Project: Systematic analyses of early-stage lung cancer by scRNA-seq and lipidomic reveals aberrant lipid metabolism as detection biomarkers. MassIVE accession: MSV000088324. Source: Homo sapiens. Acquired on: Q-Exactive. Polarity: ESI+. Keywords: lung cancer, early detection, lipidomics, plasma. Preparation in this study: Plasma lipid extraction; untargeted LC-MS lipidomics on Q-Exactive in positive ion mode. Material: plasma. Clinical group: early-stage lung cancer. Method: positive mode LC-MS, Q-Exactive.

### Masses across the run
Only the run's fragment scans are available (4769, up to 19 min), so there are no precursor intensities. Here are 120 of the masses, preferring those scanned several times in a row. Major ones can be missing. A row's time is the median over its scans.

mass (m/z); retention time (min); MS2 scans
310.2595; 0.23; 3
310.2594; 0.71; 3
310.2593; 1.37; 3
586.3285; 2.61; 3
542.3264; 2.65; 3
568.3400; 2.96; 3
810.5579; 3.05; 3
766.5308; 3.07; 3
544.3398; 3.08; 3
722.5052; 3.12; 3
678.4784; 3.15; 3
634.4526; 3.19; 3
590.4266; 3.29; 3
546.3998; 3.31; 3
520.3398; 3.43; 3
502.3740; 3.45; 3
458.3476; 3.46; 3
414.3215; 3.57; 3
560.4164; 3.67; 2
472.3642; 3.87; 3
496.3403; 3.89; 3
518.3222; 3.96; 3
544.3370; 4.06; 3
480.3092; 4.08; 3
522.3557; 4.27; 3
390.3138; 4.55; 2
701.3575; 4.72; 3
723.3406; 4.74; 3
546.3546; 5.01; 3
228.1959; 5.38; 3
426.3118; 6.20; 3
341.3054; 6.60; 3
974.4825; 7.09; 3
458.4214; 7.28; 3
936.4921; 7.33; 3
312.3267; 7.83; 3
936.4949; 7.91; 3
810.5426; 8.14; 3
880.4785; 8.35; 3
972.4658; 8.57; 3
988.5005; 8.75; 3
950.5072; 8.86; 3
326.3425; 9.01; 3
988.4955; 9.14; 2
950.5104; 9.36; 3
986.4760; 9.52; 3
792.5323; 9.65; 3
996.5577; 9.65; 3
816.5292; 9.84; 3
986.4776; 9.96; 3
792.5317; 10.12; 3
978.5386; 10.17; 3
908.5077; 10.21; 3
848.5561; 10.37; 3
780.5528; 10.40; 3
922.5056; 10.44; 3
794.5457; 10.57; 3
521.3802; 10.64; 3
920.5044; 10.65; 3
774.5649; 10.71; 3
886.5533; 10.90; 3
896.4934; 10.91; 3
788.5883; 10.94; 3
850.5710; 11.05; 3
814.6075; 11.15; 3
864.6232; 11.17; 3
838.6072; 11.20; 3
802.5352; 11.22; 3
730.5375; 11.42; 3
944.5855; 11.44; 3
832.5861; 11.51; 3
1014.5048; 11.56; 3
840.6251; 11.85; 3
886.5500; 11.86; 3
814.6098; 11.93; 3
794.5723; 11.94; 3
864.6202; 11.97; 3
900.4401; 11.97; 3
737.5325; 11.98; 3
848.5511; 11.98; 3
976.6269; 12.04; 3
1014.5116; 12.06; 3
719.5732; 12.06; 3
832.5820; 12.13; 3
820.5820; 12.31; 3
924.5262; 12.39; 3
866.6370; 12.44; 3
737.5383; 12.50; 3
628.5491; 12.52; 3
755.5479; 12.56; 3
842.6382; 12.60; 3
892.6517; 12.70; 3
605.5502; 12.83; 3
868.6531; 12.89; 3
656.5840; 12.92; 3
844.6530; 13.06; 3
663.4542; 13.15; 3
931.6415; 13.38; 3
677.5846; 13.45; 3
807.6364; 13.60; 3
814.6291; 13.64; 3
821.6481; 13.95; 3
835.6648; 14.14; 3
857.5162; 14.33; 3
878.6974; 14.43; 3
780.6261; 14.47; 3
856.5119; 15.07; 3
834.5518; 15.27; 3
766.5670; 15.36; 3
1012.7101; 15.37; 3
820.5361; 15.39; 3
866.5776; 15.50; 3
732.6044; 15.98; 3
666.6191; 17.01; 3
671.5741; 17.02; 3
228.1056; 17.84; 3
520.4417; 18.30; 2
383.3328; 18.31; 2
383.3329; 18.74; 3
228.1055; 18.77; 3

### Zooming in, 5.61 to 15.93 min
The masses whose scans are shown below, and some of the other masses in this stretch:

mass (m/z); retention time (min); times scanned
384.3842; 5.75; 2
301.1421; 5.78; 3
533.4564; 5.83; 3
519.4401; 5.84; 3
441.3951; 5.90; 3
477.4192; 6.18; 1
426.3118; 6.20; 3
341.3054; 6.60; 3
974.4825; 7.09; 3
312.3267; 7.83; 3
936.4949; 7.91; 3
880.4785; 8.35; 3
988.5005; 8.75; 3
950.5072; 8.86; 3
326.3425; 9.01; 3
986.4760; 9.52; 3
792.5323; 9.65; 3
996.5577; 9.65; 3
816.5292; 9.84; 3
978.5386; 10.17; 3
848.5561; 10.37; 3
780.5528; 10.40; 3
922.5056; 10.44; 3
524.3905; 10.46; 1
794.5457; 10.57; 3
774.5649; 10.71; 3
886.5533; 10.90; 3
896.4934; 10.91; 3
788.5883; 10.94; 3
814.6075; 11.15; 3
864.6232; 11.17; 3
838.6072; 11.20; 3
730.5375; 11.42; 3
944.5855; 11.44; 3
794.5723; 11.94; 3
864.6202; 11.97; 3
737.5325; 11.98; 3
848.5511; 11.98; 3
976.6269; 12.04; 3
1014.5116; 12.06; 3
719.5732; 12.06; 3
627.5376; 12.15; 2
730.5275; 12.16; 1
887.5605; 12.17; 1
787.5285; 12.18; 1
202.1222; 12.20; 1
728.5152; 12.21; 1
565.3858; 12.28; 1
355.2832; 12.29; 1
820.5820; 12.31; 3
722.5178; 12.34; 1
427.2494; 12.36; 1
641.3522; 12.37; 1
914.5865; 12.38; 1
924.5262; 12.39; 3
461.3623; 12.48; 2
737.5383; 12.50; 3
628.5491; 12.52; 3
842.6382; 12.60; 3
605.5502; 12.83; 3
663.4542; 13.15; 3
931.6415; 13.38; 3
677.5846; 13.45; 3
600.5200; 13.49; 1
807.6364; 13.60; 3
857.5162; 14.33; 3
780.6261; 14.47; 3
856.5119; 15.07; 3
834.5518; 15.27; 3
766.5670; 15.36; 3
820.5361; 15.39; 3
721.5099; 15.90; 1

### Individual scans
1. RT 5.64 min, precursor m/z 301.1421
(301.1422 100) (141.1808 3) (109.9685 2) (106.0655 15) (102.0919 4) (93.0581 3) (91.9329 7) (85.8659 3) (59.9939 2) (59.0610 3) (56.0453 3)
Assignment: Fragments with one fitting formula: 106.0655 C7H8N+, 59.0610 C2H7N2+.

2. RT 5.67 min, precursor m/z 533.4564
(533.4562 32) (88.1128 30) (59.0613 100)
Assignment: Ion formula C32H62NaO4+; adduct and structure open. This ion alone may not settle the call. Much of the strong signal is not assigned to this ion.

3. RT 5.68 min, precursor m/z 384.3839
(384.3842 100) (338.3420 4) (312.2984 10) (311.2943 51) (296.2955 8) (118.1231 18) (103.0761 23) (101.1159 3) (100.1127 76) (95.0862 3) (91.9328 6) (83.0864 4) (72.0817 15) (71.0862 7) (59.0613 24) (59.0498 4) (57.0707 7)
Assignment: Tentatively Diethylaminoethyl stearate, CCCCCCCCCCCCCCCCCC(=O)OCCN(CC)CC or a related isomer (C24H49NO2, [M+H]+). Likely class: Fatty Acyls.
Peak assignments:
- 57.0707: C4H9+
- 59.0498: C3H7O+
- 71.0862: C5H11+
- 72.0817: C4H10N+
- 83.0864: C6H11+
- 95.0862: C7H11+
- 100.1127: C6H14N+
- 103.0761: C5H11O2+
- 118.1231: C6H16NO+
- 296.2955: C19H38NO+ loss of C5H12O
- 311.2943: C20H39O2+ loss of C4H11N
- 338.3420: C22H44NO+ loss of C2H6O
- 384.3842: C24H50NO2+ (precursor)

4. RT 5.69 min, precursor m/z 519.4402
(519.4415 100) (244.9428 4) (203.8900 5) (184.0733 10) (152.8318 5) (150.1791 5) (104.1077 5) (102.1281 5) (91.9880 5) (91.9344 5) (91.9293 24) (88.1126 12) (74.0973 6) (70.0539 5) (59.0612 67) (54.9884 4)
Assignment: Ion formula C31H60NaO4+; adduct and structure open. This ion alone may not settle the call. Much of the strong signal is not assigned to this ion.

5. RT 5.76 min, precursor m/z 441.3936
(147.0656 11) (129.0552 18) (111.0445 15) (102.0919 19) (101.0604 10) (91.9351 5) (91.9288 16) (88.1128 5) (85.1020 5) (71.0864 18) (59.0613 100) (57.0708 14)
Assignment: Fragments with one fitting formula: 88.1128 C5H14N+, 85.1020 C6H13+, 71.0864 C5H11+, 59.0613 C2H7N2+, 57.0708 C4H9+.

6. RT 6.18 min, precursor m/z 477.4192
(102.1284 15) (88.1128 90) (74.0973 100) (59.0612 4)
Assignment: Tentative formulas, best first: C33H53N2+, score 0.74. If C33H53N2+: peaks explained: 102.1284 C6H16N+, 88.1128 C5H14N+, 74.0973 C4H12N+, 59.0612 C2H7N2+.

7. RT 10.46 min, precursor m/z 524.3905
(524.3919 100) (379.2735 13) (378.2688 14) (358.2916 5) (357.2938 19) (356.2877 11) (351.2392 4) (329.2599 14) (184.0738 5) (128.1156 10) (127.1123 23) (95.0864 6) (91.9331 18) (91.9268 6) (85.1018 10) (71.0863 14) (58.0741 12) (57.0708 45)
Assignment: Fragments with one fitting formula: 95.0864 C7H11+, 85.1018 C6H13+, 71.0863 C5H11+, 57.0708 C4H9+.

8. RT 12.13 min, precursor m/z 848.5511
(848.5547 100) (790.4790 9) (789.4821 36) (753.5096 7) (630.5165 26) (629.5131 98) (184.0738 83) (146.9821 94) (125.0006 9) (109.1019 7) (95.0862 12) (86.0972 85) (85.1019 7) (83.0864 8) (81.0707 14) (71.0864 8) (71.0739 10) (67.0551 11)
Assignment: Mass differences fit C3H9N to 789.4821. Fragments with one fitting formula: 109.1019 C8H13+, 95.0862 C7H11+, 86.0972 C5H12N+, 85.1019 C6H13+, 83.0864 C6H11+, 81.0707 C6H9+, 71.0864 C5H11+, 67.0551 C5H7+.

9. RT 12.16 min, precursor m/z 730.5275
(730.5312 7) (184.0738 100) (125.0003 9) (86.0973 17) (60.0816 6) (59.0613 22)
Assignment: Fragments with one fitting formula: 86.0973 C5H12N+, 60.0816 C3H10N+, 59.0613 C2H7N2+.

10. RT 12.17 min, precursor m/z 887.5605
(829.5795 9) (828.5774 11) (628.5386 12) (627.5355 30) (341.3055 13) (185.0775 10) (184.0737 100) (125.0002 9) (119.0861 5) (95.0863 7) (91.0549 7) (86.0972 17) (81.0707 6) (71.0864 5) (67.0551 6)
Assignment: Fragments with one fitting formula: 95.0863 C7H11+, 91.0549 C7H7+, 86.0972 C5H12N+, 81.0707 C6H9+, 71.0864 C5H11+, 67.0551 C5H7+.

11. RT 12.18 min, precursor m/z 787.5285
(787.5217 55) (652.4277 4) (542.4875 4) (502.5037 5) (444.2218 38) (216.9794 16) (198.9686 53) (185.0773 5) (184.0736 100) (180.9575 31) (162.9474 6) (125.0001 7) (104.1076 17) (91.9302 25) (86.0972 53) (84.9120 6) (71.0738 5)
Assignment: Fragments with one fitting formula: 104.1076 C5H14NO+, 86.0972 C5H12N+. Commonly read as 104.1076 (choline), though other structures fit.

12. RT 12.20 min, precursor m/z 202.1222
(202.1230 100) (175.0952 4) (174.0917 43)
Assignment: Tentatively 6-ethoxy-2,4-dimethylquinoline, CCOc1ccc2nc(C)cc(C)c2c1 (C13H15NO, [M+H]+).
Chance of each structure for C13H15NO [M+H]+:
- 6-ethoxy-2,4-dimethylquinoline, CCOc1ccc2nc(C)cc(C)c2c1, p=0.66
- other, p=0.34
Peak assignments:
- 174.0917: C11H12NO+ loss of C2H4
- 202.1230: C13H16NO+ (precursor)

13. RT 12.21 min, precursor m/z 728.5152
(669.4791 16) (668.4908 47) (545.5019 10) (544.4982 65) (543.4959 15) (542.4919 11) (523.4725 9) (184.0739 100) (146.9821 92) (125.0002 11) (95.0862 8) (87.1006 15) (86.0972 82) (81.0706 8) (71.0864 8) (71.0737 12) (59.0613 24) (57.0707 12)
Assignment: Best ion formula, uncertain: C38H76NNaO8P+. Likely class: Glycerophospholipids. This scan alone may not settle the call.
Peak assignments:
- 57.0707: C4H9+
- 71.0864: C5H11+
- 81.0706: C6H9+
- 86.0972: C5H12N+
- 95.0862: C7H11+
- 146.9821: C2H5NaO4P+
- 542.4919: C34H65NNaO2+

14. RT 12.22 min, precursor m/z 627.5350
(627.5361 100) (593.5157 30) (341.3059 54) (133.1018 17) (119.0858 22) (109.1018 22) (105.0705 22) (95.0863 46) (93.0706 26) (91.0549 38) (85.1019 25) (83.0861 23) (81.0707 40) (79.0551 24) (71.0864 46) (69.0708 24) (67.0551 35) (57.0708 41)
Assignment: Best ion formula, uncertain: C41H71O4+.
Peak assignments:
- 57.0708: C4H9+
- 67.0551: C5H7+
- 69.0708: C5H9+
- 71.0864: C5H11+
- 79.0551: C6H7+
- 81.0707: C6H9+
- 83.0861: C6H11+
- 85.1019: C6H13+
- 91.0549: C7H7+
- 93.0706: C7H9+
- 95.0863: C7H11+
- 105.0705: C8H9+
- 109.1018: C8H13+
- 119.0858: C9H11+
- 133.1018: C10H13+
- 341.3059: C21H41O3+
- 627.5361: C41H71O4+ (precursor)

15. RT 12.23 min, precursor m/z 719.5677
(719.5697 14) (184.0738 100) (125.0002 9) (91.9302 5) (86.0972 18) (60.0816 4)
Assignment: Ion C39H80N2O7P+, likely [M+H]+ of C39H79N2O7P; structure open.
Peak assignments:
- 60.0816: C3H10N+
- 86.0972: C5H12N+
- 125.0002: C2H6O4P+
- 184.0738: C5H15NO4P+
- 719.5697: C39H80N2O7P+ (precursor)

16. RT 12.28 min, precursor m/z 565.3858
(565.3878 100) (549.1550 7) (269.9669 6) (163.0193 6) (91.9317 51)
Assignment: Ion formula C31H58KO6+; adduct and structure open. This ion alone may not settle the call.

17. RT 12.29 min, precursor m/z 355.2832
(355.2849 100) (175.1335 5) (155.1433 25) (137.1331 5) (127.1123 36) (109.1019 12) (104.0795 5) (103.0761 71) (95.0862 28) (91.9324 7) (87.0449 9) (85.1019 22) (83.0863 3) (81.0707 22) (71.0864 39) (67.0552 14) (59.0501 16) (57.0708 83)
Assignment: Ion formula C21H39O4+; adduct and structure open. This scan alone may not settle the call.
Peak assignments:
- 57.0708: C4H9+
- 59.0501: C3H7O+
- 67.0552: C5H7+
- 71.0864: C5H11+
- 81.0707: C6H9+
- 83.0863: C6H11+
- 85.1019: C6H13+
- 87.0449: C4H7O2+
- 95.0862: C7H11+
- 103.0761: C5H11O2+
- 109.1019: C8H13+
- 127.1123: C8H15O+
- 137.1331: C10H17+
- 155.1433: C10H19O+
- 175.1335: C9H19O3+
- 355.2849: C21H39O4+ (precursor)

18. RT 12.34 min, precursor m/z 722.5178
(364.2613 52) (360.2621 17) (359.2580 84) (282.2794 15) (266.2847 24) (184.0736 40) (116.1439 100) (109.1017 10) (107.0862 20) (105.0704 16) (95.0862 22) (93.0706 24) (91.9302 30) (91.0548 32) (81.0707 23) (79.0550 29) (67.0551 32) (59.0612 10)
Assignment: Ion formula C41H73NO7P+; adduct and structure open. Likely class: Glycerophospholipids. This scan alone may not settle the call.
Peak assignments:
- 67.0551: C5H7+
- 79.0550: C6H7+
- 81.0707: C6H9+
- 91.0548: C7H7+
- 93.0706: C7H9+
- 95.0862: C7H11+
- 105.0704: C8H9+
- 107.0862: C8H11+
- 109.1017: C8H13+
- 116.1439: C7H18N+
- 184.0736: C5H15NO4P+
- 266.2847: C18H36N+
- 282.2794: C18H36NO+
- 359.2580: C23H35O3+
- 364.2613: C18H39NO4P+

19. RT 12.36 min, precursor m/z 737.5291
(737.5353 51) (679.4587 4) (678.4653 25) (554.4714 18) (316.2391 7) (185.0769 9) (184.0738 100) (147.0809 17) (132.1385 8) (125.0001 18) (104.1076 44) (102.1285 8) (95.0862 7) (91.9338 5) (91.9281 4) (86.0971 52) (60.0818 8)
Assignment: Fragments with one fitting formula: 132.1385 C7H18NO+, 104.1076 C5H14NO+, 102.1285 C6H16N+, 95.0862 C7H11+, 86.0971 C5H12N+, 60.0818 C3H10N+. Commonly read as 104.1076 (choline), though other structures fit.

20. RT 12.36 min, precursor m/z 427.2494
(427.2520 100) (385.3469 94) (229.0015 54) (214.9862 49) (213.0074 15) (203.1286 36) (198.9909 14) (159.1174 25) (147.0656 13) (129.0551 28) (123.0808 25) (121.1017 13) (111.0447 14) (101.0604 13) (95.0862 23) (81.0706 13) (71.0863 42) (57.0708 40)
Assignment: Fragments with one fitting formula: 159.1174 C12H15+, 121.1017 C9H13+, 95.0862 C7H11+, 81.0706 C6H9+, 71.0863 C5H11+, 57.0708 C4H9+.

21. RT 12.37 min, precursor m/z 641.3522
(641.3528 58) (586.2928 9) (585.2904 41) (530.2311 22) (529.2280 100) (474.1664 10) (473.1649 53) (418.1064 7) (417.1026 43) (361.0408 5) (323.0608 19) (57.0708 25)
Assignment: Mass differences fit C4H8 to 585.2904. Fragments with one fitting formula: 57.0708 C4H9+.

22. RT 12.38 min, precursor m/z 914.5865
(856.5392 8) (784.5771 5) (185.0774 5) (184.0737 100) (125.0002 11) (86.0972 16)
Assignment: A weak lead: PC 44:10;O2, C52H84NO10P, [M+H]+.
Peak assignments:
- 86.0972: C5H12N+
- 125.0002: C2H6O4P+
- 184.0737: C5H15NO4P+

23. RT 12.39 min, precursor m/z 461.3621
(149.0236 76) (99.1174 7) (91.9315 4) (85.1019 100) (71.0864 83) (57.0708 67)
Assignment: Tentatively CC(C)CCCCCCCCOC(=O)c1ccccc1C(=O)OCCCCCCCC(C)C or a related isomer (C29H48O4, [M+H]+). Likely class: Benzene and substituted derivatives.
Chance of each structure for C29H48O4 [M+H]+:
- CC(C)CCCCCCCCOC(=O)c1ccccc1C(=O)OCCCCCCCC(C)C, p=0.11
- 1-O-decyl 2-O-undecyl benzene-1,2-dicarboxylate, CCCCCCCCCCCOC(=O)c1ccccc1C(=O)OCCCCCCCCCC, p=0.08
- CC(C)CCCCCCCCCCOC(=O)c1ccccc1C(=O)OCCCCCC(C)C, p=0.05
- 1-O-decyl 2-O-(9-methyldecyl) benzene-1,2-dicarboxylate, CCCCCCCCCCOC(=O)c1ccccc1C(=O)OCCCCCCCCC(C)C, p=0.04
- 2-O-(8-methylnonyl) 1-O-undecyl benzene-1,2-dicarboxylate, CCCCCCCCCCCOC(=O)c1ccccc1C(=O)OCCCCCCCC(C)C, p=0.03
- other, p=0.69
Peak assignments:
- 57.0708: C4H9+
- 71.0864: C5H11+
- 85.1019: C6H13+
- 99.1174: C7H15+
- 149.0236: C8H5O3+

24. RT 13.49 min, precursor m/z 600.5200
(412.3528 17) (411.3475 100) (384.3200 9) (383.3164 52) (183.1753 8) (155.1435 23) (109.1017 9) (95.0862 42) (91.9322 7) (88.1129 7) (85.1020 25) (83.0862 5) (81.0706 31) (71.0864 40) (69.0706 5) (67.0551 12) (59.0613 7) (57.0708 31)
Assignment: triacylglycerol; TG 32:0; C35H66O6; [M+NH4]+.
Peak assignments:
- 57.0708: C4H9+
- 67.0551: C5H7+
- 69.0706: C5H9+
- 71.0864: C5H11+
- 81.0706: C6H9+
- 83.0862: C6H11+
- 85.1020: C6H13+
- 88.1129: C5H14N+
- 95.0862: C7H11+
- 109.1017: C8H13+
- 155.1435: C10H19O+
- 183.1753: C12H23O+
- 383.3164: C23H43O4+
- 411.3475: C25H47O4+

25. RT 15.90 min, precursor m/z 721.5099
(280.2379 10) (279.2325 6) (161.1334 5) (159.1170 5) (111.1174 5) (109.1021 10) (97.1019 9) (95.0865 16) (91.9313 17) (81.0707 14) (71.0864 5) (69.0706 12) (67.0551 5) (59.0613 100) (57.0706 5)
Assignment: Fragments with one fitting formula: 109.1021 C8H13+, 97.1019 C7H13+, 95.0865 C7H11+, 81.0707 C6H9+, 71.0864 C5H11+, 69.0706 C5H9+, 67.0551 C5H7+, 59.0613 C2H7N2+.

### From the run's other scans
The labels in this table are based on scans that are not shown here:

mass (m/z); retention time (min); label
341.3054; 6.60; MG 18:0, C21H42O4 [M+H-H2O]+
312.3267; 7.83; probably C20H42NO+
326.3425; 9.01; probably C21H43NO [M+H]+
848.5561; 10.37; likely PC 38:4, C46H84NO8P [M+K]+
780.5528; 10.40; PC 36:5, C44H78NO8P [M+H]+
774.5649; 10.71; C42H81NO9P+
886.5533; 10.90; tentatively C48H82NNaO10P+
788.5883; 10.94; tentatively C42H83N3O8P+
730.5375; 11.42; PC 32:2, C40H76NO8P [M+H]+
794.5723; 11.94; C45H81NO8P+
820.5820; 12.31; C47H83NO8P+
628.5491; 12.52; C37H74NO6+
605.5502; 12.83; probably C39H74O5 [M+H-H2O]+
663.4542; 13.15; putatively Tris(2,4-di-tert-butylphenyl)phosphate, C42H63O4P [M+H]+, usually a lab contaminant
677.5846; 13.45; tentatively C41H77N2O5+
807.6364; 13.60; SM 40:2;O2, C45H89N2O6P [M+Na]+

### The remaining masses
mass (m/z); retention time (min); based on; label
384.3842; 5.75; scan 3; tentatively Diethylaminoethyl stearate or an isomer, C24H49NO2 [M+H]+, usually a lab contaminant
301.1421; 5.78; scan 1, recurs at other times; unassigned (perhaps background, or a peak's tail)
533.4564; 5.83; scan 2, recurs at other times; probably C32H62NaO4+ (the spectrum may be mixed) (perhaps background, or a peak's tail)
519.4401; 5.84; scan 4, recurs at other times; probably C31H60NaO4+ (the spectrum may be mixed) (perhaps background, or a peak's tail)
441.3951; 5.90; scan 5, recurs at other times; unassigned (perhaps background, or a peak's tail)
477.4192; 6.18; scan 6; unassigned
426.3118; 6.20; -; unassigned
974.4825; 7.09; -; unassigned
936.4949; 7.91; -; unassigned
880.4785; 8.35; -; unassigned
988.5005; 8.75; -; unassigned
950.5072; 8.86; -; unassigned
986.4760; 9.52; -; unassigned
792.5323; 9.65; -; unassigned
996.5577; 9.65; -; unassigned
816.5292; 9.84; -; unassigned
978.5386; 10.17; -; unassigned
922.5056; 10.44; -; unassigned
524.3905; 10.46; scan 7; unassigned
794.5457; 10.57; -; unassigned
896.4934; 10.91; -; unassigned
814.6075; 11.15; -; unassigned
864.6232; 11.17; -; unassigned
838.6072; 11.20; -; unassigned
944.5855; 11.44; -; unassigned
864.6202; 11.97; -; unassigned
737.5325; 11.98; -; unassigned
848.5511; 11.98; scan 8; unassigned
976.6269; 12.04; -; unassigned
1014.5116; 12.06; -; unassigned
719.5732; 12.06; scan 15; probably C39H79N2O7P [M+H]+
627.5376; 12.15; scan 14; tentatively C41H71O4+
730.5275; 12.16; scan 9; unassigned
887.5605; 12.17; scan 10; unassigned
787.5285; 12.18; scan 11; unassigned
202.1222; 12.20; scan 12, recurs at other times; tentatively 6-ethoxy-2,4-dimethylquinoline, C13H15NO [M+H]+ (perhaps background, or a peak's tail)
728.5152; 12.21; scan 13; tentatively C38H76NNaO8P+
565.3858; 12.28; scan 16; probably C31H58KO6+
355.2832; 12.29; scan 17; probably C21H39O4+
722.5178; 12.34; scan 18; probably C41H73NO7P+
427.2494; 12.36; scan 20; unassigned
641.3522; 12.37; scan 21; unassigned
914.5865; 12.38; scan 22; tentatively PC 44:10;O2, C52H84NO10P [M+H]+
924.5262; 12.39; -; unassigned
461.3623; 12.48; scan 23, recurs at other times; tentatively CC(C)CCCCCCCCOC(=O)c1ccccc1C(=O)OCCCCCCCC(C)C or an isomer, C29H48O4 [M+H]+, usually a lab contaminant (perhaps background, or a peak's tail)
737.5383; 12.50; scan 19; unassigned
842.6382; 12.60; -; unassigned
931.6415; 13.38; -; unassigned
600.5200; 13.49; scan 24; TG 32:0, C35H66O6 [M+NH4]+
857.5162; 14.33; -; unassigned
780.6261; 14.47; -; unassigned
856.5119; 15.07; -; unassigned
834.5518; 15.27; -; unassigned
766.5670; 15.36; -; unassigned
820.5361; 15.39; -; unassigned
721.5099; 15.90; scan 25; unassigned